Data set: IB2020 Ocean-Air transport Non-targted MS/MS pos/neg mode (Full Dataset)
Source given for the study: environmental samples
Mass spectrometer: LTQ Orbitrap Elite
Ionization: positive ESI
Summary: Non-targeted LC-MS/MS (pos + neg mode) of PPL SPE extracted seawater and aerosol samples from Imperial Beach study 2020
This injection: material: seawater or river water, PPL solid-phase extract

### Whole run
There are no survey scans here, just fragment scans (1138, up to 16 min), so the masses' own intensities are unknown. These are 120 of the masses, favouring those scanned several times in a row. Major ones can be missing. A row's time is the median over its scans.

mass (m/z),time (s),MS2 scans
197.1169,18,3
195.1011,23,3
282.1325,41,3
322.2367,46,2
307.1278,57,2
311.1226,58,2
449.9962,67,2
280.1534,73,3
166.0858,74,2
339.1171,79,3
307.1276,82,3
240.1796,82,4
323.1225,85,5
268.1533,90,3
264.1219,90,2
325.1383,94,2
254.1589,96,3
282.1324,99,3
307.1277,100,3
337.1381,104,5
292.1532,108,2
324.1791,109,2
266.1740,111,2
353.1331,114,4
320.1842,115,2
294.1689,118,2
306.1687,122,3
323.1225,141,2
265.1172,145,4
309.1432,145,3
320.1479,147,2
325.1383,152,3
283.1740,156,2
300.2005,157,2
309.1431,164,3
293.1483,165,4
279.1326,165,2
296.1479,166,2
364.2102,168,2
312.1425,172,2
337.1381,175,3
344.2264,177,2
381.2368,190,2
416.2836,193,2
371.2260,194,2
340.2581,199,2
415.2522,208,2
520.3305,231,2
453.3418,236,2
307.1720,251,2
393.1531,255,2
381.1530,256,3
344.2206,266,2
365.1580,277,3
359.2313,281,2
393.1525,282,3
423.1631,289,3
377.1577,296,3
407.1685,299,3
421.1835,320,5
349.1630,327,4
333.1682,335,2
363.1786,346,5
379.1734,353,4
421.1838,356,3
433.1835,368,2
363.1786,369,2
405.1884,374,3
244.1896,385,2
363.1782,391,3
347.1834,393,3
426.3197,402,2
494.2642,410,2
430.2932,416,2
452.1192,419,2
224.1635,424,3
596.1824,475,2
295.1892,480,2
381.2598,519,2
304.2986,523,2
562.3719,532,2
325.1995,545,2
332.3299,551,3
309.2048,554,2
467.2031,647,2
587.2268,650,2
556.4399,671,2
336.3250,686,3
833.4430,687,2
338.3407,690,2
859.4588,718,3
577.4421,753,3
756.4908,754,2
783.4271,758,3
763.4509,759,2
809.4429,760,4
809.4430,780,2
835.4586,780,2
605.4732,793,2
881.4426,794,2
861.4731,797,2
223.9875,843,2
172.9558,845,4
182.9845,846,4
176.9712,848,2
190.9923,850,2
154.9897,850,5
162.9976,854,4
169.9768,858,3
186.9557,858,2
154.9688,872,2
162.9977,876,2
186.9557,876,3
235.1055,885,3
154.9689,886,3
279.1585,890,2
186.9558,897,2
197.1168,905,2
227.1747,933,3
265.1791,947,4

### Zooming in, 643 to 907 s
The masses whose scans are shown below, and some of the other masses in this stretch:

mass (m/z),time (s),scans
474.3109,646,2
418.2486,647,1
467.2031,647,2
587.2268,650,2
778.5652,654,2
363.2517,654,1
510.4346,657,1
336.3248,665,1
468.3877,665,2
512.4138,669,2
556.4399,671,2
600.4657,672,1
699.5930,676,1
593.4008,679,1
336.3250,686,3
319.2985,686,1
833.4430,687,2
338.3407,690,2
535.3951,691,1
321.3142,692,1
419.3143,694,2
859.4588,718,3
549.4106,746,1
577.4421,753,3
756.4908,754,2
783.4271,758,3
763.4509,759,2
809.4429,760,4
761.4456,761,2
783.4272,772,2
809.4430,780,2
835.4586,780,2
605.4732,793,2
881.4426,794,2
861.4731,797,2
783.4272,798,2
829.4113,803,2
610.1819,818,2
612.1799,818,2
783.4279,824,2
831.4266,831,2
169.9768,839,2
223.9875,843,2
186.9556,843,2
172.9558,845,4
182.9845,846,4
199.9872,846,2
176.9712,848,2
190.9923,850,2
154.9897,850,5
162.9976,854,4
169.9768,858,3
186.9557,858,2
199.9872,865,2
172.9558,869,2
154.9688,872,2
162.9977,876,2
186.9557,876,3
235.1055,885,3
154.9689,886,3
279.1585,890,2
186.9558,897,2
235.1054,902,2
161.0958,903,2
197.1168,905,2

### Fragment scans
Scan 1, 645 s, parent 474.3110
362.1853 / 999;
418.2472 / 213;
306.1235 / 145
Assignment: Best ion formula, uncertain: C28H45NO3P+.
Peak assignments:
418.2472: C24H37NO3P+ (loss of C4H8)
362.1853: C20H29NO3P+
306.1235: C16H21NO3P+
Candidates for C28H44NO3P [M+H]+, with the chance of each:
CC(C)(C)c1ccc(OP(N)(=O)Oc2ccc(C(C)(C)C)cc2C(C)(C)C)c(C(C)(C)C)c1 (in silico): 0.18
something else: 0.82

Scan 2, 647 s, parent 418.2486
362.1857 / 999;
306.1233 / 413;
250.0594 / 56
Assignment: Tentative formulas, best first: C24H37NO3P+, score 0.15. Precursor loses C4H8 to 362.1857.

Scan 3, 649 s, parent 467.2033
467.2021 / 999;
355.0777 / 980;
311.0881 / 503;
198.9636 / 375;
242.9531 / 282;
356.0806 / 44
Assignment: Tentative formulas, best first: C19H35N2O9S+, score 0.22.

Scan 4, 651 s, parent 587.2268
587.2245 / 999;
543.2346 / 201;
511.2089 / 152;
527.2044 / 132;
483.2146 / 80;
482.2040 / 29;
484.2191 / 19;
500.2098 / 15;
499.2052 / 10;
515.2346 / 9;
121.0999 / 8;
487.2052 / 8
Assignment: Best ion formula, uncertain: C35H31N4O5+.
Peak assignments:
587.2245: C35H31N4O5+ precursor
543.2346: C34H31N4O3+ (loss of CO2)
527.2044: C33H27N4O3+ (loss of C2H4O2)
511.2089: C33H27N4O2+ (loss of C2H4O3)
482.2040: C29H28N3O4+
121.0999: C9H13+
Candidates for C35H30N4O5 [M+H]+, with the chance of each:
C=CC1=C(C)c2cc3[nH]c(cc4nc(c5c6[nH]c(cc1n2)c(C)c6C(O)=C5C(=O)OC)C(C=CC(=O)O)=C4C)c(C)c3C=C: 0.44
C=CC1=C(C)c2cc3[nH]c(cc4nc(c5c6[nH]c(cc1n2)c(C)c6C(=O)C5C(=O)OC)C(C=CC1OO1)=C4C)c(C)c3C=C: 0.03
something else: 0.53

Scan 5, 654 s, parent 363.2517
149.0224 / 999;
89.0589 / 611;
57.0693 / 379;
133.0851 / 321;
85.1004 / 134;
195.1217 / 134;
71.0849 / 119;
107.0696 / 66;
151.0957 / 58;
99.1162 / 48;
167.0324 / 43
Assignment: C22H35O4+; most likely C22H34O4 as [M+H]+. No structure assigned.
Peak assignments:
167.0324: C8H7O4+
151.0957: C6H15O4+
149.0224: C8H5O3+
107.0696: C4H11O3+
99.1162: C7H15+
85.1004: C6H13+
71.0849: C5H11+
57.0693: C4H9+
Candidates for C22H34O4 [M+H]+, with the chance of each:
Diisoheptyl phthalate, CC(C)CCCCOC(=O)c1ccccc1C(=O)OCCCCC(C)C: 0.20
Diheptyl phthalate, CCCCCCCOC(=O)c1ccccc1C(=O)OCCCCCCC: 0.20
bis(2,4-dimethylpentan-3-yl) benzene-1,2-dicarboxylate, CC(C)C(OC(=O)c1ccccc1C(=O)OC(C(C)C)C(C)C)C(C)C: 0.05
something else: 0.55

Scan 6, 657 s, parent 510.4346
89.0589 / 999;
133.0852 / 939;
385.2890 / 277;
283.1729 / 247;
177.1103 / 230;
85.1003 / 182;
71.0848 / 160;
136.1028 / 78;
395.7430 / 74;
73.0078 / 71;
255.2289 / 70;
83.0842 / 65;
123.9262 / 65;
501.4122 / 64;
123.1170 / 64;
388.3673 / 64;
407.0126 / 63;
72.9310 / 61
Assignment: C27H60NO7+; most likely C27H56O7 as [M+NH4]+. No structure assigned.
Peak assignments:
283.1729: C12H27O7+
85.1003: C6H13+
83.0842: C6H11+
71.0848: C5H11+
Candidates for C27H56O7 [M+NH4]+, with the chance of each:
CCCCCCCCCCCCCCCOCCOCCOCCOCCOCCOCCO: 0.40
something else: 0.60

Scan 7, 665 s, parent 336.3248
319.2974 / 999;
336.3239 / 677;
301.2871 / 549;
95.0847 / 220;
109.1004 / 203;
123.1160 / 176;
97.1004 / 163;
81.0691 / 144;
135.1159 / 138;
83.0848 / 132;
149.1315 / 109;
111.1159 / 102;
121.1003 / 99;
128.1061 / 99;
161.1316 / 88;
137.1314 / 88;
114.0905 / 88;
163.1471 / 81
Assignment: Ion formula C22H42NO+; adduct and structure open.
Peak assignments:
336.3239: C22H42NO+ precursor
319.2974: C22H39O+ (loss of NH3)
301.2871: C22H37+ (loss of H2O + NH3)
163.1471: C12H19+
161.1316: C12H17+
149.1315: C11H17+
137.1314: C10H17+
135.1159: C10H15+
128.1061: C7H14NO+
123.1160: C9H15+
121.1003: C9H13+
114.0905: C6H12NO+
111.1159: C8H15+
109.1004: C8H13+
97.1004: C7H13+
95.0847: C7H11+
83.0848: C6H11+
81.0691: C6H9+

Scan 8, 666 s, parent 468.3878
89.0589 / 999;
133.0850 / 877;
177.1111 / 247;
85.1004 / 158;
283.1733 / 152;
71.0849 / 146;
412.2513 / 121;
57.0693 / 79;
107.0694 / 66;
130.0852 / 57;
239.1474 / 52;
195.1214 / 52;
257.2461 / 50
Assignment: C24H54NO7+; most likely C24H50O7 as [M+NH4]+. No structure assigned. Class: Organooxygen compounds.
Peak assignments:
283.1733: C12H27O7+
257.2461: C16H33O2+
239.1474: C10H23O6+
195.1214: C8H19O5+
107.0694: C4H11O3+
85.1004: C6H13+
71.0849: C5H11+
57.0693: C4H9+
Candidates for C24H50O7 [M+NH4]+, with the chance of each:
Hexaethylene glycol monododecyl ether, CCCCCCCCCCCCOCCOCCOCCOCCOCCOCCO: 0.38
CCCCCCCCCCC(C)OCCOCCOCCOCCOCCOCCO (in silico): 0.05
something else: 0.57

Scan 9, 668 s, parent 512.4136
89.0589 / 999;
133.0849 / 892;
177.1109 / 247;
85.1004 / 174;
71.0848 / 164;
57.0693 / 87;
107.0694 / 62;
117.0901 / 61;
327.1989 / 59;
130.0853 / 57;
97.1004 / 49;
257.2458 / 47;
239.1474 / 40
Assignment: Ion formula C26H58NO8+; adduct and structure open. Class: Organooxygen compounds.
Peak assignments:
327.1989: C14H31O8+
257.2458: C16H33O2+
239.1474: C10H23O6+
177.1109: C8H17O4+
133.0849: C6H13O3+
117.0901: C6H13O2+
107.0694: C4H11O3+
97.1004: C7H13+
89.0589: C4H9O2+
85.1004: C6H13+
71.0848: C5H11+
57.0693: C4H9+

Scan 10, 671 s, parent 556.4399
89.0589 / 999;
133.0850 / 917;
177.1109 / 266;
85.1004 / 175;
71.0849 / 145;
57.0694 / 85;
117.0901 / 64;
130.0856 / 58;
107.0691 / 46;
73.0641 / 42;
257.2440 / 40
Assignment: Ion formula C28H62NO9+; adduct and structure open.
Peak assignments:
177.1109: C8H17O4+
133.0850: C6H13O3+
117.0901: C6H13O2+
107.0691: C4H11O3+
89.0589: C4H9O2+
85.1004: C6H13+
73.0641: C4H9O+
71.0849: C5H11+
57.0694: C4H9+

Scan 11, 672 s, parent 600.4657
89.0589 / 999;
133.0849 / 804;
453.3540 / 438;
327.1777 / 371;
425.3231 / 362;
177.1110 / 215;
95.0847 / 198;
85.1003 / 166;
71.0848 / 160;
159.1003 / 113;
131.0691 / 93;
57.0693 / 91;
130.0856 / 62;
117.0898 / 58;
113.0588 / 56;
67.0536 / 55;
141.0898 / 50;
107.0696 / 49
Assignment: Ion formula C30H66NO10+; adduct and structure open.
Peak assignments:
453.3540: C27H49O5+
327.1777: C17H27O6+
177.1110: C8H17O4+
159.1003: C8H15O3+
141.0898: C8H13O2+
133.0849: C6H13O3+
131.0691: C6H11O3+
117.0898: C6H13O2+
113.0588: C6H9O2+
107.0696: C4H11O3+
95.0847: C7H11+
89.0589: C4H9O2+
85.1003: C6H13+
71.0848: C5H11+
67.0536: C5H7+
57.0693: C4H9+

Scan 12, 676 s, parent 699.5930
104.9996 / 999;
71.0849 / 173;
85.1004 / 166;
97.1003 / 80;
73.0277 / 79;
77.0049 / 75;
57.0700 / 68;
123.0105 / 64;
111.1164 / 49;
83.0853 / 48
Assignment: Best ion formula, uncertain: C42H83O5S+.
Peak assignments:
123.0105: C3H7O3S+
111.1164: C8H15+
104.9996: C3H5O2S+
97.1003: C7H13+
85.1004: C6H13+
83.0853: C6H11+
77.0049: C2H5OS+
73.0277: C3H5O2+
71.0849: C5H11+
57.0700: C4H9+

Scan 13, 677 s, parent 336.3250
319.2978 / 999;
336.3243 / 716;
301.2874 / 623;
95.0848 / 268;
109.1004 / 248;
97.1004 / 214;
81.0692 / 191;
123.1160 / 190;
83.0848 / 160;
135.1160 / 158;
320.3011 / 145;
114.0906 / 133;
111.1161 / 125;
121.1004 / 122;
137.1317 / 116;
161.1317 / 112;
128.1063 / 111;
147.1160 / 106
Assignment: Tentatively the lipid FA 22:2 amide (C22H41NO, [M+H]+).
Peak assignments:
336.3243: C22H42NO+ precursor
319.2978: C22H39O+ (loss of NH3)
301.2874: C22H37+ (loss of H2O + NH3)
161.1317: C12H17+
147.1160: C11H15+
137.1317: C10H17+
135.1160: C10H15+
128.1063: C7H14NO+
123.1160: C9H15+
121.1004: C9H13+
114.0906: C6H12NO+
111.1161: C8H15+
109.1004: C8H13+
97.1004: C7H13+
95.0848: C7H11+
83.0848: C6H11+
81.0692: C6H9+

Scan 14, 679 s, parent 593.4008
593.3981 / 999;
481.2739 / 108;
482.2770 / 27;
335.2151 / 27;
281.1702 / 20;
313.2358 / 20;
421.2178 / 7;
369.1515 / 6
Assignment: C32H58NaO8+; most likely C32H58O8 as [M+Na]+. No structure assigned.
Peak assignments:
593.3981: C32H58NaO8+ precursor
481.2739: C24H42NaO8+
421.2178: C21H34NaO7+
313.2358: C18H33O4+
281.1702: C14H26NaO4+

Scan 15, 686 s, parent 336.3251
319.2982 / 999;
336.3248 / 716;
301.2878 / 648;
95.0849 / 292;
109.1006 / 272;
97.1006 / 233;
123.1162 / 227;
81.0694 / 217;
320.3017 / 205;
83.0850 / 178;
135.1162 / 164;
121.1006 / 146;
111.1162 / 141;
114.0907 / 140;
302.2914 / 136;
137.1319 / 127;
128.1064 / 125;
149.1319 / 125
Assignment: Tentatively the lipid FA 22:2 amide (C22H41NO, [M+H]+).
Peak assignments:
336.3248: C22H42NO+ precursor
319.2982: C22H39O+ (loss of NH3)
301.2878: C22H37+ (loss of H2O + NH3)
149.1319: C11H17+
137.1319: C10H17+
135.1162: C10H15+
128.1064: C7H14NO+
123.1162: C9H15+
121.1006: C9H13+
114.0907: C6H12NO+
111.1162: C8H15+
109.1006: C8H13+
97.1006: C7H13+
95.0849: C7H11+
83.0850: C6H11+
81.0694: C6H9+

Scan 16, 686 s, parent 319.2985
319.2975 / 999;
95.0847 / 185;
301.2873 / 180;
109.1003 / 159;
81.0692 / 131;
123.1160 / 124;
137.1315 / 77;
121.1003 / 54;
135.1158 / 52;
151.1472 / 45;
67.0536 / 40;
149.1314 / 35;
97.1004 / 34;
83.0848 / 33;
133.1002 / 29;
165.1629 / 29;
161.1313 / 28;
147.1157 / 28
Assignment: Comes out with scan 13, and together they fit one molecule, C22H41NO, as [M+H]+ there and [M+H-NH3]+ here. The ion is then C22H39O+.
Peak assignments:
319.2975: C22H39O+ precursor
301.2873: C22H37+ (loss of H2O)
165.1629: C12H21+
161.1313: C12H17+
151.1472: C11H19+
149.1314: C11H17+
147.1157: C11H15+
137.1315: C10H17+
135.1158: C10H15+
133.1002: C10H13+
123.1160: C9H15+
121.1003: C9H13+
109.1003: C8H13+
97.1004: C7H13+
95.0847: C7H11+
83.0848: C6H11+
81.0692: C6H9+
67.0536: C5H7+

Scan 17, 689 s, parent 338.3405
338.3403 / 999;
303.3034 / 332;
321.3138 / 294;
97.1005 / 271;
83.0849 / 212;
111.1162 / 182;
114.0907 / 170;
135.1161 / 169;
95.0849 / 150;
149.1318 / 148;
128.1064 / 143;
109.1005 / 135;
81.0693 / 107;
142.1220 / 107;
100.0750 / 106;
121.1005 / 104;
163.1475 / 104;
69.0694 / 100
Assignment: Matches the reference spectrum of FA 22:1 amide: C22H43NO, ion [M+H]+.
Peak assignments:
338.3403: C22H44NO+ precursor
321.3138: C22H41O+ (loss of NH3)
303.3034: C22H39+ (loss of H2O + NH3)
163.1475: C12H19+
149.1318: C11H17+
142.1220: C8H16NO+
135.1161: C10H15+
128.1064: C7H14NO+
121.1005: C9H13+
114.0907: C6H12NO+
111.1162: C8H15+
109.1005: C8H13+
100.0750: C5H10NO+
97.1005: C7H13+
95.0849: C7H11+
83.0849: C6H11+
81.0693: C6H9+

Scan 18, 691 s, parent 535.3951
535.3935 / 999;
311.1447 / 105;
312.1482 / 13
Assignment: Best ion formula, uncertain: C30H56NaO6+.
Peak assignments:
535.3935: C30H56NaO6+ precursor
311.1447: C14H24NaO6+
Candidates for C30H56O6 [M+Na]+, with the chance of each:
tris(2-ethylhexyl) propane-1,2,3-tricarboxylate, CCCCC(CC)COC(=O)CC(CC(=O)OCC(CC)CCCC)C(=O)OCC(CC)CCCC: 0.21
CCCCC(CC)COC(=O)CC(C(=O)OCC(CC)CCCC)C(C(=O)OC)C(CC)CCCC: 0.03
something else: 0.76

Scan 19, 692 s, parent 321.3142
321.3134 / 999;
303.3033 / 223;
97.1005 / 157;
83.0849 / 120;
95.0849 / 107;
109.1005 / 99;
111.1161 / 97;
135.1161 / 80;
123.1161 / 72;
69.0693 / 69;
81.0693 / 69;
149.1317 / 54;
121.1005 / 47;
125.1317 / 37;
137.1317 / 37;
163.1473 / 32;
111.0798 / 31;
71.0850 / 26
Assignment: Comes out with scan 17, and the two masses fit one molecule, C22H43NO, as [M+H]+ there and [M+H-NH3]+ here. The ion is then C22H41O+.
Peak assignments:
321.3134: C22H41O+ precursor
303.3033: C22H39+ (loss of H2O)
163.1473: C12H19+
149.1317: C11H17+
137.1317: C10H17+
135.1161: C10H15+
125.1317: C9H17+
123.1161: C9H15+
121.1005: C9H13+
111.1161: C8H15+
111.0798: C7H11O+
109.1005: C8H13+
97.1005: C7H13+
95.0849: C7H11+
83.0849: C6H11+
81.0693: C6H9+
71.0850: C5H11+
69.0693: C5H9+

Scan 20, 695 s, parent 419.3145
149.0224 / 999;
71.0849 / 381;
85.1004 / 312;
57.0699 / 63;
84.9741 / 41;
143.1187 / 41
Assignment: Tentative formulas, best first: C26H43O4+, score 0.80. Top candidate: [M+H]+ of C26H42O4. Assuming C26H43O4+: peaks explained: 149.0224 C8H5O3+, 85.1004 C6H13+, 71.0849 C5H11+, 57.0699 C4H9+.

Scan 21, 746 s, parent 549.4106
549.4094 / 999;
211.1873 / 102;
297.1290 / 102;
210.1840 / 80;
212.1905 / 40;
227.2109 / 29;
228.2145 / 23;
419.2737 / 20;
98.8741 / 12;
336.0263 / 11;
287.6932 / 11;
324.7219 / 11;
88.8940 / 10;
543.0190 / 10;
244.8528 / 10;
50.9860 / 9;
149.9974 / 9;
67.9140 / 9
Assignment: Best ion formula, uncertain: C31H58NaO6+. This scan alone may not settle the call.

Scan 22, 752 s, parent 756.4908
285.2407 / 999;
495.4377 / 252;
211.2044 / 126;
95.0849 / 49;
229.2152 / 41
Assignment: The fragments point to sulfoquinovosyldiacylglycerol: SQDG 14:0_14:0, C37H70O12S, [M+NH4]+.
Peak assignments:
495.4377: C31H59O4+
285.2407: C17H33O3+
229.2152: C14H29O2+
211.2044: C14H27O+
95.0849: C7H11+

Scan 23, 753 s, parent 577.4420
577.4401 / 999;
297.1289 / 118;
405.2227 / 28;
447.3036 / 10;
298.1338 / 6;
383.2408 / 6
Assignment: Tentative formulas, best first: C33H62NaO6+, score 0.10.

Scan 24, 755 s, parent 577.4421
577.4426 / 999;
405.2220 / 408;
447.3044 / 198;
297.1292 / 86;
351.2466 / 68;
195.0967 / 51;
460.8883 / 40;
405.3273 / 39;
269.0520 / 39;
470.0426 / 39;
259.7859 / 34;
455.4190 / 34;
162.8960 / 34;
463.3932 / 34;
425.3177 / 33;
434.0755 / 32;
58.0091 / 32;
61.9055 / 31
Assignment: Best ion formula, uncertain: C33H62NaO6+.

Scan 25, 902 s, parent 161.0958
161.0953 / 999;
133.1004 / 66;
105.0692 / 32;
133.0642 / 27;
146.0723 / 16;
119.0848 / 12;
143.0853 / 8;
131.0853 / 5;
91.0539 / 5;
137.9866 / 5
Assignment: Ion formula C11H13O+; adduct and structure open. Possibly formed in the source.
Peak assignments:
161.0953: C11H13O+ precursor
146.0723: C10H10O+•
143.0853: C11H11+ (loss of H2O)
133.1004: C10H13+ (loss of CO)
133.0642: C9H9O+ (loss of C2H4)
131.0853: C10H11+ (loss of CH2O)
119.0848: C9H11+ (loss of C2H2O)
105.0692: C8H9+ (loss of C3H4O)
91.0539: C7H7+ (loss of C4H6O)

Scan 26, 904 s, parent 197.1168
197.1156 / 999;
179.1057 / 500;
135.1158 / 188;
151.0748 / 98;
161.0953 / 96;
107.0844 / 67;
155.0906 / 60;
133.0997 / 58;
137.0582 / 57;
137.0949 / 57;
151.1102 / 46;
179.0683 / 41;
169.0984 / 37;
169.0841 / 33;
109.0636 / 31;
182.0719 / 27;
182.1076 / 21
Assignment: Formula C11H16O3, ion [M+H]+. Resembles Loliolide (CC1(C)CC(O)CC2(C)OC(=O)C=C12) but not peak for peak; possibly an isomer.
Peak assignments:
197.1156: C11H17O3+ precursor
179.1057: C11H15O2+ (loss of H2O)
161.0953: C11H13O+ (loss of 2 H2O)
151.1102: C10H15O+ (loss of CH2O2)
151.0748: C9H11O2+ (loss of C2H6O)
137.0949: C9H13O+ (loss of C2H4O2)
137.0582: C8H9O2+ (loss of C3H8O)
135.1158: C10H15+ (loss of CH2O3)
133.0997: C10H13+ (loss of CH2O2 + H2O)
109.0636: C7H9O+ (loss of C4H8O2)
107.0844: C8H11+ (loss of C3H6O3)

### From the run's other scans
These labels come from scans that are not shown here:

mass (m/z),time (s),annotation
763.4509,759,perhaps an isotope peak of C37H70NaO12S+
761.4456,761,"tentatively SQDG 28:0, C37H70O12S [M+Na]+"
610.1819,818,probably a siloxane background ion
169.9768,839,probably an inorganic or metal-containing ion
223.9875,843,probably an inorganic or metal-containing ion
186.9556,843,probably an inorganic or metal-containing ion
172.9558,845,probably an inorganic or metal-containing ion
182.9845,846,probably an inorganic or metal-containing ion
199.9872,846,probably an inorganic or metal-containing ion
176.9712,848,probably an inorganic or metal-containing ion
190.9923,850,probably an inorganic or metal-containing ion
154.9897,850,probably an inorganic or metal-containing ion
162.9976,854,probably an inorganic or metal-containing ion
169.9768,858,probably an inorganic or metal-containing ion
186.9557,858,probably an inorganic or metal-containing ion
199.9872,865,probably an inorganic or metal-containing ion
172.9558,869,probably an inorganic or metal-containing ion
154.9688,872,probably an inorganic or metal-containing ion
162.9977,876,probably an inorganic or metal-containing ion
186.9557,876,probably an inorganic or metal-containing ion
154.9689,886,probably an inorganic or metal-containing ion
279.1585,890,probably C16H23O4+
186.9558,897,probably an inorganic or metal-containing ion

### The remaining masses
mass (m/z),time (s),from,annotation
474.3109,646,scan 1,tentatively C28H45NO3P+
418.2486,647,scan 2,no label
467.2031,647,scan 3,no label
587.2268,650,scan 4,tentatively C35H31N4O5+
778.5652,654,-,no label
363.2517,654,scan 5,probably C22H34O4 [M+H]+
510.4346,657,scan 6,probably C27H56O7 [M+NH4]+
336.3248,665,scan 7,C22H42NO+
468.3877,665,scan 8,probably C24H50O7 [M+NH4]+
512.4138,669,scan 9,C26H58NO8+
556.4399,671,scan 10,C28H62NO9+
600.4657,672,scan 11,C30H66NO10+
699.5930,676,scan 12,tentatively C42H83O5S+
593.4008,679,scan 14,probably C32H58O8 [M+Na]+
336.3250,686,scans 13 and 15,"tentatively FA 22:2 amide, C22H41NO [M+H]+, usually a lab contaminant"
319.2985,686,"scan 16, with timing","probably [M+H-NH3]+ of the molecule that gives 336.3250 (tentatively FA 22:2 amide), usually a lab contaminant"
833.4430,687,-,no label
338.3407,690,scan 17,"putatively FA 22:1 amide, C22H43NO [M+H]+, usually a lab contaminant"
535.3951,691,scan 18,tentatively C30H56NaO6+
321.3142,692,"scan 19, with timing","probably [M+H-NH3]+ of the molecule that gives 338.3407 (putatively FA 22:1 amide), usually a lab contaminant"
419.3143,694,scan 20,no label
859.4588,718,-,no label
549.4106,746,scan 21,tentatively C31H58NaO6+
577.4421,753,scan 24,tentatively C33H62NaO6+
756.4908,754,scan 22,"SQDG 14:0_14:0, C37H70O12S [M+NH4]+"
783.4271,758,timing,probably [M+2Na-H]+ of the molecule that gives 756.4908 (SQDG 14:0_14:0)
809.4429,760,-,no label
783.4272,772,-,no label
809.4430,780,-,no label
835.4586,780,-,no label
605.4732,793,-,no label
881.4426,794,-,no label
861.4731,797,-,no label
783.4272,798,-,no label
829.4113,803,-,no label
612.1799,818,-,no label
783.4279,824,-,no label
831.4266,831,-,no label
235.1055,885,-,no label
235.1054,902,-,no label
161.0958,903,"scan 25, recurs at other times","C11H13O+ (perhaps background, or a peak's tail)"
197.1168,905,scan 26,"tentatively Loliolide or an isomer, C11H16O3 [M+H]+"

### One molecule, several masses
- At 686 s, 2 masses probably come from one molecule, tentatively FA 22:2 amide (C22H41NO), usually a lab contaminant: 336.3250 [M+H]+ and 319.2985 [M+H-NH3]+.
- At 690 s, 2 masses probably come from one molecule, putatively FA 22:1 amide (C22H43NO), usually a lab contaminant: 338.3407 [M+H]+ and 321.3142 [M+H-NH3]+.
- At 754 s, 2 masses probably come from one molecule, SQDG 14:0_14:0 (C37H70O12S): 756.4908 [M+NH4]+ and 783.4271 [M+2Na-H]+.